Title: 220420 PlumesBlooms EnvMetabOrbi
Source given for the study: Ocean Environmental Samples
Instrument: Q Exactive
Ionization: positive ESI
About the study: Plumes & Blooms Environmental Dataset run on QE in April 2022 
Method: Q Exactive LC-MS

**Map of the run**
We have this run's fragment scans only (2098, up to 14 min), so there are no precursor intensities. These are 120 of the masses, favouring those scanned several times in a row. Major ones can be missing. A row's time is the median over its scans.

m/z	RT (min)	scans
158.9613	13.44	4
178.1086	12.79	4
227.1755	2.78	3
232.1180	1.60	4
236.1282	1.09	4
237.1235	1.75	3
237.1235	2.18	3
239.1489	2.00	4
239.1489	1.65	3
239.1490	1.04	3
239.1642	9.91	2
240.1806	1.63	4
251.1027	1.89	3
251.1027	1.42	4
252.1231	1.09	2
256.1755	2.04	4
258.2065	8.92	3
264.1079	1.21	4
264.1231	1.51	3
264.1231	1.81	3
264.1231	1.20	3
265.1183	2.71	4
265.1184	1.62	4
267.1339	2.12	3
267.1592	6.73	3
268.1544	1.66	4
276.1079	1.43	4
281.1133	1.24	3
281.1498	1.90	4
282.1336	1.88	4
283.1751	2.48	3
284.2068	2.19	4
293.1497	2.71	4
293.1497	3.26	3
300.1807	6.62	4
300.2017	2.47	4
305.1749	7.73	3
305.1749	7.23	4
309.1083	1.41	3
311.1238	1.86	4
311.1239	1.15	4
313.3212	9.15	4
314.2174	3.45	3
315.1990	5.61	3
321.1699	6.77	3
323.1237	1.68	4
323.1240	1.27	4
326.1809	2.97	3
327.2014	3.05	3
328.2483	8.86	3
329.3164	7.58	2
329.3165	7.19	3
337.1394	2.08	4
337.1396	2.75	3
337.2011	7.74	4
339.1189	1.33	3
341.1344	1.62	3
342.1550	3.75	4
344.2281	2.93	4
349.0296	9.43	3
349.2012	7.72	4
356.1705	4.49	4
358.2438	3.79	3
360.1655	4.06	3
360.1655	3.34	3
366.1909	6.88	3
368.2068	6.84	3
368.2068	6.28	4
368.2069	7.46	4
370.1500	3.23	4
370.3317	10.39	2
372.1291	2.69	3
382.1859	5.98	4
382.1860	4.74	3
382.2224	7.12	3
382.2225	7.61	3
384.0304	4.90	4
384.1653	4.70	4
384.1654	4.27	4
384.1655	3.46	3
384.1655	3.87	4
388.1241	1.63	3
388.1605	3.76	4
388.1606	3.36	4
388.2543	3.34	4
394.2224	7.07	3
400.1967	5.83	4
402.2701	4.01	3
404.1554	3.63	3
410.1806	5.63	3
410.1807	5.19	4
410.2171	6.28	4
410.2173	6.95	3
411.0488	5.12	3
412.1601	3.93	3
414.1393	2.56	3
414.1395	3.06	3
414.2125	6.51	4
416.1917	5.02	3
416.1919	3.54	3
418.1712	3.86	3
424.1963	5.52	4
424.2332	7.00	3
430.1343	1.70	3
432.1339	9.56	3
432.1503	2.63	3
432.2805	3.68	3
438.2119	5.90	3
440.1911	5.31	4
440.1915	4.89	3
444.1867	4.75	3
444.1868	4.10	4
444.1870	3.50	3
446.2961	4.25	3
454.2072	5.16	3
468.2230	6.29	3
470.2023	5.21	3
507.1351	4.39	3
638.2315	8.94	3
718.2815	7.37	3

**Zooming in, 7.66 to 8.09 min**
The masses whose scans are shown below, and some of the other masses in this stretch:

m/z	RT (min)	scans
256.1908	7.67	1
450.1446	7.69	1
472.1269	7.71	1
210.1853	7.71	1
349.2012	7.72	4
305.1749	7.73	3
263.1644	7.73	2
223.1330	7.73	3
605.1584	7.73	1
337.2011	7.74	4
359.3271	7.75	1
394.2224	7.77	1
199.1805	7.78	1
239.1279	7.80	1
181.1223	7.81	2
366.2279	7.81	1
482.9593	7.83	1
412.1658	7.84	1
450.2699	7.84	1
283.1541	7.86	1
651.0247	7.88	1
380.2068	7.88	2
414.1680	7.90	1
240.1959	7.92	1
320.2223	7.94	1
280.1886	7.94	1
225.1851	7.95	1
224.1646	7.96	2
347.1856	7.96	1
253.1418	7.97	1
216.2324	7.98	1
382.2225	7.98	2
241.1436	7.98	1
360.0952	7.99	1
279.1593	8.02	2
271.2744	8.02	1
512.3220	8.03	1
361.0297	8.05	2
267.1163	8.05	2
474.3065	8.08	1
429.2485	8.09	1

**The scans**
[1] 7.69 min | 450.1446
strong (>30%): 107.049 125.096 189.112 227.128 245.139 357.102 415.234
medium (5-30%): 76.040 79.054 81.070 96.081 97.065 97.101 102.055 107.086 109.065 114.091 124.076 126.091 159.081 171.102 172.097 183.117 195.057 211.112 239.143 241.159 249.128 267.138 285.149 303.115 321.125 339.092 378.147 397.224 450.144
By mass alone: 172.097 C8H14NO3+, 171.102 C9H15O3+, 126.091 C7H12NO+, 125.096 C8H13O+, 124.076 C7H10NO+, 114.091 C6H12NO+, 109.065 C7H9O+, 107.086 C8H11+, 107.049 C7H7O+, 102.055 C4H8NO2+, 97.101 C7H13+, 97.065 C6H9O+, 96.081 C6H10N+, 81.070 C6H9+, 79.054 C6H7+, 76.040 C2H6NO2+.

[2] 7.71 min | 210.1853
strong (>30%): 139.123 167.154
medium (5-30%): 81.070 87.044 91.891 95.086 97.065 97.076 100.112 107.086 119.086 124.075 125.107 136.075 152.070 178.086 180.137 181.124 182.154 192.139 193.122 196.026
Best ion formula, uncertain: C13H24NO+.

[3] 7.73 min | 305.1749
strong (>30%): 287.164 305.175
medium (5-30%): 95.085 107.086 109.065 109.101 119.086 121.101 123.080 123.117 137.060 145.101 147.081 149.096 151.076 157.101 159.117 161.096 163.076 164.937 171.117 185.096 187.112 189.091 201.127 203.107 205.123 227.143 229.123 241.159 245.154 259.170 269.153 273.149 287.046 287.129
Composition C18H25O4+; not identified further.
Chance of each structure for C18H24O4 [M+H]+:
- C=C1CCC(C2CC(=O)OC2=O)C(=O)CCC2C1CC2(C)C: 0.20
- none of these: 0.80
Peaks:
- m/z 305.175 C18H25O4+ precursor
- m/z 287.164 C18H23O3+ loss of H2O
- m/z 273.149 C17H21O3+ loss of CH4O
- m/z 269.153 C18H21O2+ loss of 2 H2O
- m/z 259.170 C17H23O2+ loss of CH2O2
- m/z 245.154 C16H21O2+ loss of C2H4O2
- m/z 241.159 C17H21O+ loss of CH2O2 + H2O
- m/z 229.123 C15H17O2+ loss of C3H8O2
- m/z 227.143 C16H19O+ loss of C2H6O3
- m/z 205.123 C13H17O2+
- m/z 203.107 C13H15O2+
- m/z 201.127 C14H17O+
- m/z 189.091 C12H13O2+
- m/z 187.112 C13H15O+
- m/z 185.096 C13H13O+
- m/z 171.117 C13H15+
- m/z 163.076 C10H11O2+
- m/z 161.096 C11H13O+
- m/z 159.117 C12H15+
- m/z 157.101 C12H13+
- m/z 151.076 C9H11O2+
- m/z 149.096 C10H13O+
- m/z 147.081 C10H11O+
- m/z 145.101 C11H13+
- m/z 137.060 C8H9O2+
- m/z 123.117 C9H15+
- m/z 123.080 C8H11O+
- m/z 121.101 C9H13+
- m/z 119.086 C9H11+
- m/z 109.101 C8H13+
- m/z 109.065 C7H9O+
- m/z 107.086 C8H11+
- m/z 95.085 C7H11+

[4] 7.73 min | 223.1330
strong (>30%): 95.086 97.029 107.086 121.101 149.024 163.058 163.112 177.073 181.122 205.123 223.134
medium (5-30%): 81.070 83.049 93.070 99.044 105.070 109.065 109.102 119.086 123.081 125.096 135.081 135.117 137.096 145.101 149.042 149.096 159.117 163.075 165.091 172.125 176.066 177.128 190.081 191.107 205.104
Likely formula C13H18O3 ([M+H]+, ion C13H19O3+).
Peaks:
- m/z 223.134 C13H19O3+ precursor
- m/z 205.123 C13H17O2+ loss of H2O
- m/z 191.107 C12H15O2+ loss of CH4O
- m/z 181.122 C11H17O2+ loss of C2H2O
- m/z 177.128 C12H17O+ loss of CH2O2
- m/z 165.091 C10H13O2+ loss of C3H6O
- m/z 163.112 C11H15O+ loss of C2H4O2
- m/z 163.075 C10H11O2+ loss of C3H8O
- m/z 159.117 C12H15+ loss of CH2O2 + H2O
- m/z 149.096 C10H13O+ loss of C3H6O2
- m/z 145.101 C11H13+ loss of C2H6O3
- m/z 137.096 C9H13O+ loss of C4H6O2
- m/z 135.117 C10H15+ loss of C3H4O3
- m/z 135.081 C9H11O+ loss of C4H8O2
- m/z 125.096 C8H13O+ loss of C5H6O2
- m/z 123.081 C8H11O+
- m/z 121.101 C9H13+
- m/z 119.086 C9H11+
- m/z 109.102 C8H13+
- m/z 109.065 C7H9O+
- m/z 107.086 C8H11+
- m/z 105.070 C8H9+
- m/z 99.044 C5H7O2+
- m/z 97.029 C5H5O2+
- m/z 95.086 C7H11+
- m/z 93.070 C7H9+
- m/z 83.049 C5H7O+
- m/z 81.070 C6H9+

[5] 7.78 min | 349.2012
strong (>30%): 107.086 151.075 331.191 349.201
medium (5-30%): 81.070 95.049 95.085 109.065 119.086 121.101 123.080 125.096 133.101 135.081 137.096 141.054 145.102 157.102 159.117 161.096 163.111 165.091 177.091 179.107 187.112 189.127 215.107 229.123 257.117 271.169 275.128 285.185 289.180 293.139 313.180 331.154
Composition C20H29O5+; not identified further.
Peaks:
- m/z 349.201 C20H29O5+ precursor
- m/z 331.191 C20H27O4+ loss of H2O
- m/z 313.180 C20H25O3+ loss of 2 H2O
- m/z 293.139 C16H21O5+ loss of C4H8
- m/z 289.180 C18H25O3+ loss of C2H4O2
- m/z 285.185 C19H25O2+ loss of CH2O2 + H2O
- m/z 275.128 C16H19O4+ loss of C4H10O
- m/z 271.169 C18H23O2+ loss of C2H6O3
- m/z 229.123 C15H17O2+
- m/z 215.107 C14H15O2+
- m/z 189.127 C13H17O+
- m/z 187.112 C13H15O+
- m/z 179.107 C11H15O2+
- m/z 177.091 C11H13O2+
- m/z 165.091 C10H13O2+
- m/z 163.111 C11H15O+
- m/z 161.096 C11H13O+
- m/z 159.117 C12H15+
- m/z 157.102 C12H13+
- m/z 151.075 C9H11O2+
- m/z 145.102 C11H13+
- m/z 141.054 C7H9O3+
- m/z 137.096 C9H13O+
- m/z 135.081 C9H11O+
- m/z 133.101 C10H13+
- m/z 125.096 C8H13O+
- m/z 123.080 C8H11O+
- m/z 121.101 C9H13+
- m/z 119.086 C9H11+
- m/z 109.065 C7H9O+
- m/z 107.086 C8H11+
- m/z 95.085 C7H11+
- m/z 95.049 C6H7O+
- m/z 81.070 C6H9+

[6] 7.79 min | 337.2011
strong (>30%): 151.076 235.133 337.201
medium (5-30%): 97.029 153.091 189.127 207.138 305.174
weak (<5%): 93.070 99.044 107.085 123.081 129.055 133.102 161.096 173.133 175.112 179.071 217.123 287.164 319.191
Composition C19H29O5+; not identified further.
Peaks:
- m/z 337.201 C19H29O5+ precursor
- m/z 319.191 C19H27O4+ loss of H2O
- m/z 305.174 C18H25O4+ loss of CH4O
- m/z 235.133 C14H19O3+
- m/z 217.123 C14H17O2+
- m/z 207.138 C13H19O2+
- m/z 189.127 C13H17O+
- m/z 175.112 C12H15O+
- m/z 161.096 C11H13O+
- m/z 153.091 C9H13O2+
- m/z 151.076 C9H11O2+
- m/z 133.102 C10H13+
- m/z 129.055 C6H9O3+
- m/z 123.081 C8H11O+
- m/z 99.044 C5H7O2+
- m/z 97.029 C5H5O2+

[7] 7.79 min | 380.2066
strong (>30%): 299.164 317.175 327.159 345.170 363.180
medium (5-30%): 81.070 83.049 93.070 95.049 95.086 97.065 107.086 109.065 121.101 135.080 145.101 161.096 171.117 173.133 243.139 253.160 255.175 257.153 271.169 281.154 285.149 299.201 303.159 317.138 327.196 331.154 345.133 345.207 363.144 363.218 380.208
Likely formula C20H26O6 ([M+NH4]+, ion C20H30NO6+).
Peaks:
- m/z 380.208 C20H30NO6+ precursor
- m/z 363.180 C20H27O6+ loss of NH3
- m/z 345.170 C20H25O5+ loss of H2O + NH3
- m/z 331.154 C19H23O5+
- m/z 327.159 C20H23O4+ loss of 2 H2O + NH3
- m/z 317.175 C19H25O4+ loss of CH5NO2
- m/z 317.138 C18H21O5+
- m/z 303.159 C18H23O4+ loss of C2H7NO2
- m/z 299.164 C19H23O3+
- m/z 285.149 C18H21O3+
- m/z 281.154 C19H21O2+
- m/z 271.169 C18H23O2+
- m/z 257.153 C17H21O2+
- m/z 255.175 C18H23O+
- m/z 253.160 C18H21O+
- m/z 243.139 C16H19O2+
- m/z 173.133 C13H17+
- m/z 171.117 C13H15+
- m/z 161.096 C11H13O+
- m/z 145.101 C11H13+
- m/z 135.080 C9H11O+
- m/z 121.101 C9H13+
- m/z 109.065 C7H9O+
- m/z 107.086 C8H11+
- m/z 97.065 C6H9O+
- m/z 95.086 C7H11+
- m/z 95.049 C6H7O+
- m/z 93.070 C7H9+
- m/z 83.049 C5H7O+
- m/z 81.070 C6H9+

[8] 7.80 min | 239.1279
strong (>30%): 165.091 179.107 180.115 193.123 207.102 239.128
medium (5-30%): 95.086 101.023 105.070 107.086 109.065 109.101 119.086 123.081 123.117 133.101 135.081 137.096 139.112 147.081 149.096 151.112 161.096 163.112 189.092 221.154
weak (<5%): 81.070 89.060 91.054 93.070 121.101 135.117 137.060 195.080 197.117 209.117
Likely formula C13H18O4 ([M+H]+, ion C13H19O4+).
Peaks:
- m/z 239.128 C13H19O4+ precursor
- m/z 207.102 C12H15O3+ loss of CH4O
- m/z 197.117 C11H17O3+ loss of C2H2O
- m/z 193.123 C12H17O2+ loss of CH2O2
- m/z 189.092 C12H13O2+
- m/z 180.115 C11H16O2+•
- m/z 179.107 C11H15O2+ loss of C2H4O2
- m/z 165.091 C10H13O2+ loss of C3H6O2
- m/z 163.112 C11H15O+ loss of C2H4O3
- m/z 161.096 C11H13O+ loss of C2H6O3
- m/z 151.112 C10H15O+ loss of C3H4O3
- m/z 149.096 C10H13O+ loss of C3H6O3
- m/z 147.081 C10H11O+ loss of C3H8O3
- m/z 139.112 C9H15O+
- m/z 137.096 C9H13O+
- m/z 135.081 C9H11O+
- m/z 133.101 C10H13+
- m/z 123.117 C9H15+
- m/z 123.081 C8H11O+
- m/z 119.086 C9H11+
- m/z 109.101 C8H13+
- m/z 109.065 C7H9O+
- m/z 107.086 C8H11+
- m/z 105.070 C8H9+
- m/z 101.023 C4H5O3+
- m/z 95.086 C7H11+
- m/z 93.070 C7H9+
- m/z 91.054 C7H7+
- m/z 89.060 C4H9O2+
- m/z 81.070 C6H9+

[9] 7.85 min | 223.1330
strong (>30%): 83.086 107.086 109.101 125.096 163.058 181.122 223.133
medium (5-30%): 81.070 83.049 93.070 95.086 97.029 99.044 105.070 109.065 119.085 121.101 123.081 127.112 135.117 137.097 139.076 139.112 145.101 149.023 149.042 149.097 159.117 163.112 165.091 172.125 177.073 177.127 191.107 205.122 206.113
Composition C13H19O3+; not identified further.
Peaks:
- m/z 223.133 C13H19O3+ precursor
- m/z 205.122 C13H17O2+ loss of H2O
- m/z 191.107 C12H15O2+ loss of CH4O
- m/z 181.122 C11H17O2+ loss of C2H2O
- m/z 177.127 C12H17O+ loss of CH2O2
- m/z 165.091 C10H13O2+ loss of C3H6O
- m/z 163.112 C11H15O+ loss of C2H4O2
- m/z 159.117 C12H15+ loss of CH2O2 + H2O
- m/z 149.097 C10H13O+ loss of C3H6O2
- m/z 145.101 C11H13+ loss of C2H6O3
- m/z 139.112 C9H15O+ loss of C4H4O2
- m/z 139.076 C8H11O2+ loss of C5H8O
- m/z 137.097 C9H13O+ loss of C4H6O2
- m/z 135.117 C10H15+ loss of C3H4O3
- m/z 127.112 C8H15O+ loss of C5H4O2
- m/z 125.096 C8H13O+ loss of C5H6O2
- m/z 123.081 C8H11O+
- m/z 121.101 C9H13+
- m/z 119.085 C9H11+
- m/z 109.101 C8H13+
- m/z 109.065 C7H9O+
- m/z 107.086 C8H11+
- m/z 105.070 C8H9+
- m/z 99.044 C5H7O2+
- m/z 97.029 C5H5O2+
- m/z 95.086 C7H11+
- m/z 93.070 C7H9+
- m/z 83.086 C6H11+
- m/z 83.049 C5H7O+
- m/z 81.070 C6H9+

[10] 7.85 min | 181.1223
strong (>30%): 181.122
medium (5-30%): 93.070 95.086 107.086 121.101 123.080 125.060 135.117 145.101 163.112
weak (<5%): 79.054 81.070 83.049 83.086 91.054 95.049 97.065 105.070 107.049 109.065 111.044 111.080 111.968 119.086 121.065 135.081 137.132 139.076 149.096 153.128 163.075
Putatively Dihydroactinidiolide (C11H16O2, [M+H]+): CC1(C)CCCC2(C)OC(=O)C=C12.
Peaks:
- m/z 181.122 C11H17O2+ precursor
- m/z 163.112 C11H15O+ loss of H2O
- m/z 153.128 C10H17O+ loss of CO
- m/z 145.101 C11H13+ loss of 2 H2O
- m/z 139.076 C8H11O2+ loss of C3H6
- m/z 137.132 C10H17+ loss of CO2
- m/z 135.117 C10H15+ loss of CH2O2
- m/z 125.060 C7H9O2+ loss of C4H8
- m/z 123.080 C8H11O+ loss of C3H6O
- m/z 121.101 C9H13+ loss of C2H4O2
- m/z 121.065 C8H9O+ loss of C3H8O
- m/z 119.086 C9H11+ loss of C2H6O2
- m/z 111.044 C6H7O2+ loss of C5H10
- m/z 107.086 C8H11+ loss of C3H6O2
- m/z 107.049 C7H7O+ loss of C4H10O
- m/z 105.070 C8H9+ loss of C3H8O2
- m/z 97.065 C6H9O+ loss of C5H8O
- m/z 95.086 C7H11+ loss of C4H6O2
- m/z 93.070 C7H9+ loss of C4H8O2
- m/z 91.054 C7H7+ loss of C4H10O2
- m/z 83.086 C6H11+ loss of C5H6O2
- m/z 81.070 C6H9+
- m/z 79.054 C6H7+

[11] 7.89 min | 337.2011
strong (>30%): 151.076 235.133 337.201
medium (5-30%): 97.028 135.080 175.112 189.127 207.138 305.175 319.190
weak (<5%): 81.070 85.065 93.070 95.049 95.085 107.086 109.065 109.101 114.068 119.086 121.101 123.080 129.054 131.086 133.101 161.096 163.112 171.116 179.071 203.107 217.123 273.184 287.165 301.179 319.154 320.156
Composition C19H29O5+; not identified further.
Peaks:
- m/z 337.201 C19H29O5+ precursor
- m/z 319.190 C19H27O4+ loss of H2O
- m/z 305.175 C18H25O4+ loss of CH4O
- m/z 235.133 C14H19O3+
- m/z 217.123 C14H17O2+
- m/z 207.138 C13H19O2+
- m/z 189.127 C13H17O+
- m/z 179.071 C10H11O3+
- m/z 175.112 C12H15O+
- m/z 161.096 C11H13O+
- m/z 151.076 C9H11O2+
- m/z 135.080 C9H11O+
- m/z 133.101 C10H13+
- m/z 129.054 C6H9O3+
- m/z 123.080 C8H11O+
- m/z 119.086 C9H11+
- m/z 109.101 C8H13+
- m/z 109.065 C7H9O+
- m/z 107.086 C8H11+
- m/z 97.028 C5H5O2+
- m/z 95.085 C7H11+

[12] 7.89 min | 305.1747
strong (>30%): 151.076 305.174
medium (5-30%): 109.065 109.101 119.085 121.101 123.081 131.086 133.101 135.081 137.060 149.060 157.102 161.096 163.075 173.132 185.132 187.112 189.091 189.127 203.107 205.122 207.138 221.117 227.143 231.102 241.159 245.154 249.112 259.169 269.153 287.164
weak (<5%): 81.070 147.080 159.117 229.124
Composition C18H25O4+; not identified further.
Peaks:
- m/z 305.174 C18H25O4+ precursor
- m/z 287.164 C18H23O3+ loss of H2O
- m/z 269.153 C18H21O2+ loss of 2 H2O
- m/z 259.169 C17H23O2+ loss of CH2O2
- m/z 249.112 C14H17O4+ loss of C4H8
- m/z 245.154 C16H21O2+ loss of C2H4O2
- m/z 241.159 C17H21O+ loss of CH2O2 + H2O
- m/z 231.102 C14H15O3+ loss of C4H10O
- m/z 227.143 C16H19O+ loss of C2H6O3
- m/z 221.117 C13H17O3+ loss of C5H8O
- m/z 207.138 C13H19O2+ loss of C5H6O2
- m/z 205.122 C13H17O2+
- m/z 203.107 C13H15O2+
- m/z 189.127 C13H17O+
- m/z 189.091 C12H13O2+
- m/z 187.112 C13H15O+
- m/z 185.132 C14H17+
- m/z 173.132 C13H17+
- m/z 163.075 C10H11O2+
- m/z 161.096 C11H13O+
- m/z 159.117 C12H15+
- m/z 157.102 C12H13+
- m/z 151.076 C9H11O2+
- m/z 149.060 C9H9O2+
- m/z 147.080 C10H11O+
- m/z 137.060 C8H9O2+
- m/z 135.081 C9H11O+
- m/z 133.101 C10H13+
- m/z 131.086 C10H11+
- m/z 123.081 C8H11O+
- m/z 121.101 C9H13+
- m/z 119.085 C9H11+
- m/z 109.101 C8H13+
- m/z 109.065 C7H9O+
- m/z 81.070 C6H9+

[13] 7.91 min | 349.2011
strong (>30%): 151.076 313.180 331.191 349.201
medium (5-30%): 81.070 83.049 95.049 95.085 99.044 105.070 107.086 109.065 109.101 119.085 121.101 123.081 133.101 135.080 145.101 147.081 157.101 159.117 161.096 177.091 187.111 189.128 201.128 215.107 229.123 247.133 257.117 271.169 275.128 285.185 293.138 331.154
Likely formula C20H28O5 ([M+H]+, ion C20H29O5+).
Peaks:
- m/z 349.201 C20H29O5+ precursor
- m/z 331.191 C20H27O4+ loss of H2O
- m/z 313.180 C20H25O3+ loss of 2 H2O
- m/z 293.138 C16H21O5+ loss of C4H8
- m/z 285.185 C19H25O2+ loss of CH2O2 + H2O
- m/z 275.128 C16H19O4+ loss of C4H10O
- m/z 271.169 C18H23O2+ loss of C2H6O3
- m/z 247.133 C15H19O3+
- m/z 229.123 C15H17O2+
- m/z 215.107 C14H15O2+
- m/z 201.128 C14H17O+
- m/z 189.128 C13H17O+
- m/z 187.111 C13H15O+
- m/z 177.091 C11H13O2+
- m/z 161.096 C11H13O+
- m/z 159.117 C12H15+
- m/z 157.101 C12H13+
- m/z 151.076 C9H11O2+
- m/z 147.081 C10H11O+
- m/z 145.101 C11H13+
- m/z 135.080 C9H11O+
- m/z 133.101 C10H13+
- m/z 123.081 C8H11O+
- m/z 121.101 C9H13+
- m/z 119.085 C9H11+
- m/z 109.101 C8H13+
- m/z 109.065 C7H9O+
- m/z 107.086 C8H11+
- m/z 105.070 C8H9+
- m/z 99.044 C5H7O2+
- m/z 95.085 C7H11+
- m/z 95.049 C6H7O+
- m/z 83.049 C5H7O+
- m/z 81.070 C6H9+

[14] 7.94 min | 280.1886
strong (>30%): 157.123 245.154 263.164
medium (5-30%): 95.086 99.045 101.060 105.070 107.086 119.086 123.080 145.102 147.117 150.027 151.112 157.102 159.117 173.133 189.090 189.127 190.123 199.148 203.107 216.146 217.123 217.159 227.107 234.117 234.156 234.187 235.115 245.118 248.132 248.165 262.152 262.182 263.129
By mass alone: 157.123 C9H17O2+, 123.080 C8H11O+, 101.060 C5H9O2+, 99.045 C5H7O2+, 95.086 C7H11+.

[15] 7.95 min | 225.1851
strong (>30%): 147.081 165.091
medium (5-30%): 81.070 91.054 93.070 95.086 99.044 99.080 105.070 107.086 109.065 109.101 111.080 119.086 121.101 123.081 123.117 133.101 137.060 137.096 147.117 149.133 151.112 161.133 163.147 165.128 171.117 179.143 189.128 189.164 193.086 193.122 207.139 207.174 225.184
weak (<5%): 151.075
Likely formula C14H24O2 ([M+H]+, ion C14H25O2+).

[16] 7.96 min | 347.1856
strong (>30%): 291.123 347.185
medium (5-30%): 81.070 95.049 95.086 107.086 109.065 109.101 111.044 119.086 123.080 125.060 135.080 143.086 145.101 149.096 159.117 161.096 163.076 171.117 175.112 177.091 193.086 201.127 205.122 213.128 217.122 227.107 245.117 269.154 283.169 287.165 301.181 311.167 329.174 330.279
Composition C20H27O5+; not identified further.
Peaks:
- m/z 347.185 C20H27O5+ precursor
- m/z 329.174 C20H25O4+ loss of H2O
- m/z 301.181 C19H25O3+ loss of CH2O2
- m/z 291.123 C16H19O5+ loss of C4H8
- m/z 287.165 C18H23O3+ loss of C2H4O2
- m/z 283.169 C19H23O2+ loss of CH2O2 + H2O
- m/z 269.154 C18H21O2+ loss of C2H6O3
- m/z 245.117 C15H17O3+
- m/z 227.107 C15H15O2+
- m/z 217.122 C14H17O2+
- m/z 213.128 C15H17O+
- m/z 205.122 C13H17O2+
- m/z 201.127 C14H17O+
- m/z 193.086 C11H13O3+
- m/z 177.091 C11H13O2+
- m/z 175.112 C12H15O+
- m/z 171.117 C13H15+
- m/z 163.076 C10H11O2+
- m/z 161.096 C11H13O+
- m/z 159.117 C12H15+
- m/z 149.096 C10H13O+
- m/z 145.101 C11H13+
- m/z 143.086 C11H11+
- m/z 135.080 C9H11O+
- m/z 125.060 C7H9O2+
- m/z 123.080 C8H11O+
- m/z 119.086 C9H11+
- m/z 111.044 C6H7O2+
- m/z 109.101 C8H13+
- m/z 109.065 C7H9O+
- m/z 107.086 C8H11+
- m/z 95.086 C7H11+
- m/z 95.049 C6H7O+
- m/z 81.070 C6H9+

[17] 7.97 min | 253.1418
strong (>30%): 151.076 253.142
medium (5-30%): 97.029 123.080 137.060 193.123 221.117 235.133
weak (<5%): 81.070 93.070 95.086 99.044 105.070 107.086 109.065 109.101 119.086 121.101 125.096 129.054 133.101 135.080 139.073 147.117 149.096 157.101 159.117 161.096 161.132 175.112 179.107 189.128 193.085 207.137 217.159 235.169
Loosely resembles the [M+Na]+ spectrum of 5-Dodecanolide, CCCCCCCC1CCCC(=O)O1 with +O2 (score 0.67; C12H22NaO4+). By mass alone: 159.117 C12H15+, 151.076 C9H11O2+, 147.117 C11H15+, 137.060 C8H9O2+, 133.101 C10H13+, 129.054 C6H9O3+, 125.096 C8H13O+, 123.080 C8H11O+, 121.101 C9H13+, 119.086 C9H11+, 109.101 C8H13+, 109.065 C7H9O+, 107.086 C8H11+, 97.029 C5H5O2+, 95.086 C7H11+.

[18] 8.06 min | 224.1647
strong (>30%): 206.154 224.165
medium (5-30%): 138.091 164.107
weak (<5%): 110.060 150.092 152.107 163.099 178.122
Likely formula C13H21NO2 ([M+H]+, ion C13H22NO2+).
Peaks:
- m/z 224.165 C13H22NO2+ precursor
- m/z 206.154 C13H20NO+ loss of H2O
- m/z 178.122 C11H16NO+ loss of C2H6O
- m/z 164.107 C10H14NO+ loss of C3H8O
- m/z 152.107 C9H14NO+ loss of C4H8O
- m/z 138.091 C8H12NO+ loss of C5H10O

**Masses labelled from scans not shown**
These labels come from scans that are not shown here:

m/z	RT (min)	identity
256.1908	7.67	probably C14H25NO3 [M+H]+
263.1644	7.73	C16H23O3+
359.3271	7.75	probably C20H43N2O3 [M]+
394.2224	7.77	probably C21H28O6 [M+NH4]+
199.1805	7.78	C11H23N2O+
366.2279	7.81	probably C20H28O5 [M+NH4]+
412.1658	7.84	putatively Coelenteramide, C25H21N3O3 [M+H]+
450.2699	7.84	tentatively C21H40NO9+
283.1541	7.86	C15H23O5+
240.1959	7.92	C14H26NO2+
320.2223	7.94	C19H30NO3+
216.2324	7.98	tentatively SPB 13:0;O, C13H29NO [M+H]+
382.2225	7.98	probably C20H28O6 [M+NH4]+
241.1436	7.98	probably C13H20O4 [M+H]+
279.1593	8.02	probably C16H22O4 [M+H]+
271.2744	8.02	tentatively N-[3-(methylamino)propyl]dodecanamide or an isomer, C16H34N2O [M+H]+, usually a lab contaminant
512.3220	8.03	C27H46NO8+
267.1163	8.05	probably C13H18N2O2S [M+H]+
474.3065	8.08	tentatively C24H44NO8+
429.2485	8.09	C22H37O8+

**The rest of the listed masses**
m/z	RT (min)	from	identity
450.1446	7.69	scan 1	not assigned
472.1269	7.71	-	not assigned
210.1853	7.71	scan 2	tentatively C13H24NO+
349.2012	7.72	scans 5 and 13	probably C20H28O5 [M+H]+
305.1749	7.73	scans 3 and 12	C18H25O4+
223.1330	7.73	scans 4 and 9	probably C13H18O3 [M+H]+
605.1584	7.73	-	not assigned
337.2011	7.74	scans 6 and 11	C19H29O5+
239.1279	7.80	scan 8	probably C13H18O4 [M+H]+
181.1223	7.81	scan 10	putatively Dihydroactinidiolide, C11H16O2 [M+H]+
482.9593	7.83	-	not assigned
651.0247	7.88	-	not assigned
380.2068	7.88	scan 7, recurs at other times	probably C20H26O6 [M+NH4]+ (perhaps background, or a peak's tail)
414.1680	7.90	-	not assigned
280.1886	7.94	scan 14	not assigned
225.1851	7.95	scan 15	probably C14H24O2 [M+H]+
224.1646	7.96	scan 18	probably C13H21NO2 [M+H]+
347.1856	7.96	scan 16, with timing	probably [M+H-H2O]+ of the molecule that gives 382.2225 (C20H28O6)
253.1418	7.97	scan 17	not assigned
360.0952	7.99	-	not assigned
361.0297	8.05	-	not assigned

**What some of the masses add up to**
- At 7.98 min, 2 masses probably come from one molecule, C20H28O6: 382.2225 [M+NH4]+ and 347.1856 [M+H-H2O]+.